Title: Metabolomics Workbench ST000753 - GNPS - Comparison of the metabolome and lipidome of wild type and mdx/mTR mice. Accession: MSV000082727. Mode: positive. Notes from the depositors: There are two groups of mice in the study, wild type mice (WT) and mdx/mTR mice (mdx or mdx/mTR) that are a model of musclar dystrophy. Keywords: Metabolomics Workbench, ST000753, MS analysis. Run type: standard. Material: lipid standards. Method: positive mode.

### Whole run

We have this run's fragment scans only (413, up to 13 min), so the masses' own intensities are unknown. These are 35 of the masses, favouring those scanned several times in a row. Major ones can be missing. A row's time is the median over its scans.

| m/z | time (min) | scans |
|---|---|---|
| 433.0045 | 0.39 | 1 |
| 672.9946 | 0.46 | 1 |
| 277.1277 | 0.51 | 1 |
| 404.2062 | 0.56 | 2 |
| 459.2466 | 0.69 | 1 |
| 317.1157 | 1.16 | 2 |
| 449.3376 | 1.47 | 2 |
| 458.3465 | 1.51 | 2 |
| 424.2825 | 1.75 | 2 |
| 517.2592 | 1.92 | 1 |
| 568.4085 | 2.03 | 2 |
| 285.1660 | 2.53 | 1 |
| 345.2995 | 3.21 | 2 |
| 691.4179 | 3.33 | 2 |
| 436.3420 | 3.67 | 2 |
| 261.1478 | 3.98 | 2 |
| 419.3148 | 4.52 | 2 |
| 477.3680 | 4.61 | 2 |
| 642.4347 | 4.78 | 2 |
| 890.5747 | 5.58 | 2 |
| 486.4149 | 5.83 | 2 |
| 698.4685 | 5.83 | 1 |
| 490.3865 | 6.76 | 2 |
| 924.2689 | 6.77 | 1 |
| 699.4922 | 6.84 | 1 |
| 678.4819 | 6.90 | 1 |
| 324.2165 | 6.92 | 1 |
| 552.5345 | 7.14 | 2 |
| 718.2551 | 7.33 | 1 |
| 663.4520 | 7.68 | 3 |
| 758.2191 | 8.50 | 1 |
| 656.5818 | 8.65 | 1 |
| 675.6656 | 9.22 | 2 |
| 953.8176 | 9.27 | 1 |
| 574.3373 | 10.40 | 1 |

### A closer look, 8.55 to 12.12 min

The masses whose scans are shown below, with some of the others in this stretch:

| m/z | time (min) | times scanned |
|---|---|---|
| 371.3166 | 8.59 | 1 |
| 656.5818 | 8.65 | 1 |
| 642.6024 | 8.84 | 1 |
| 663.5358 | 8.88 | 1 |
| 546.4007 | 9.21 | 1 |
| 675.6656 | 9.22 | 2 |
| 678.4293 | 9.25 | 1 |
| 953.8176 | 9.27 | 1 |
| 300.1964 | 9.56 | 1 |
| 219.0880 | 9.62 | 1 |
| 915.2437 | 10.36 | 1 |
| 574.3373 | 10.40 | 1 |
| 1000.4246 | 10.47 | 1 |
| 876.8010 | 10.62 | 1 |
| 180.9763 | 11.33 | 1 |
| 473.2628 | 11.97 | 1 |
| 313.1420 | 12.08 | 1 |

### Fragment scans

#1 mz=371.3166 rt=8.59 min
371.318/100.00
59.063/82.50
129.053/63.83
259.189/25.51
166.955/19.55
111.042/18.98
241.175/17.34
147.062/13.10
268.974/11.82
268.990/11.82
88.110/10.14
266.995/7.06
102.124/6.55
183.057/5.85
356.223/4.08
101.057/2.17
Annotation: Best ion formula, uncertain: C22H43O4+. This spectrum alone may not be enough to confirm it.

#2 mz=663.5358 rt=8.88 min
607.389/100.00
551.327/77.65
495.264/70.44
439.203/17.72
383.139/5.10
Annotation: Best ion formula, uncertain: C39H76KO5+. This ion alone may not settle the call.

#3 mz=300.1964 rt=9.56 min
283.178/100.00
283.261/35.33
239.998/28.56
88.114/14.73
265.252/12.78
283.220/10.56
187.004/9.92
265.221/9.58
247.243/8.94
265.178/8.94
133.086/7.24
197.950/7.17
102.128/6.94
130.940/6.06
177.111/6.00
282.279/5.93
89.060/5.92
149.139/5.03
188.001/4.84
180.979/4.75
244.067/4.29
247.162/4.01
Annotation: By mass alone: 102.128 C6H16N+, 89.060 C4H9O2+.

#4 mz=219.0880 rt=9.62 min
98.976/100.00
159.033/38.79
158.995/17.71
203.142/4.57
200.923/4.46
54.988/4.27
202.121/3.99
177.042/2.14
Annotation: Likely metal adduct ion.

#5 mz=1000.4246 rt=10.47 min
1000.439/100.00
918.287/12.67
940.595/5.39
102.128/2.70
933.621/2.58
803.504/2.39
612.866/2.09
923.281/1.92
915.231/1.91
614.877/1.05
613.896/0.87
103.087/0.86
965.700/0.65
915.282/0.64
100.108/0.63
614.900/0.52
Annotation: By mass alone: 103.087 C4H11N2O+, 102.128 C6H16N+.

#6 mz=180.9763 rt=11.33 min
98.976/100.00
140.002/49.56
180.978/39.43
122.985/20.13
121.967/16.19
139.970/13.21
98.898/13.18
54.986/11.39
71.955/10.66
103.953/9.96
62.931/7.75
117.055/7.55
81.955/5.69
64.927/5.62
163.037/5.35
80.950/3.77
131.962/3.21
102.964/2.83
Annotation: Likely inorganic or metal-containing ion.

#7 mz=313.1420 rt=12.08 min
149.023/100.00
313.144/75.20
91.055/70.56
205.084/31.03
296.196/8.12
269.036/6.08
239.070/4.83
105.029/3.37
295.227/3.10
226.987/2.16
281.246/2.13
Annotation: [M+H]+ of C19H20O4; probably Benzyl butyl phthalate, CCCCOC(=O)c1ccccc1C(=O)OCc1ccccc1 or a near isomer.
Assigned peaks:
  91.055: C7H7+
  149.023: C8H5O3+
  205.084: C12H13O3+
  239.070: C15H11O3+ (C4H10O lost)
  313.144: C19H21O4+ (precursor)
Structure candidates for C19H20O4 [M+H]+, most likely first:
  Benzyl butyl phthalate, CCCCOC(=O)c1ccccc1C(=O)OCc1ccccc1 (0.45)
  something else (0.55)

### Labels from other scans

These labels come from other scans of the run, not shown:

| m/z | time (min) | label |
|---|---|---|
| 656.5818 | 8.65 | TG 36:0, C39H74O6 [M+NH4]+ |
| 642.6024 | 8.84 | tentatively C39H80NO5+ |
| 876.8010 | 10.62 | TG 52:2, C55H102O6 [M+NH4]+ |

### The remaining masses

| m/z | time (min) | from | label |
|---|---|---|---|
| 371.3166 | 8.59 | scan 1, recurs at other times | tentatively C22H43O4+ (perhaps background, or a peak's tail) |
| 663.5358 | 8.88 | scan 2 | tentatively C39H76KO5+ |
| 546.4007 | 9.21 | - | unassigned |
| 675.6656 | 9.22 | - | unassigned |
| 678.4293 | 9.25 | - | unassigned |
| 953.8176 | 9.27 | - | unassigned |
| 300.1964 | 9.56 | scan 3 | unassigned |
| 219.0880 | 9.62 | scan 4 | probably a metal adduct ion |
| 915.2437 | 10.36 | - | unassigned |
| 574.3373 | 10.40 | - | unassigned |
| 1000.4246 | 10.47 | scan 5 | unassigned |
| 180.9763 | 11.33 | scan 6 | probably an inorganic or metal-containing ion |
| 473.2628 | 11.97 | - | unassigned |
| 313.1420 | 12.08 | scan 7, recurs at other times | likely Benzyl butyl phthalate or an isomer, C19H20O4 [M+H]+, usually a lab contaminant (perhaps background, or a peak's tail) |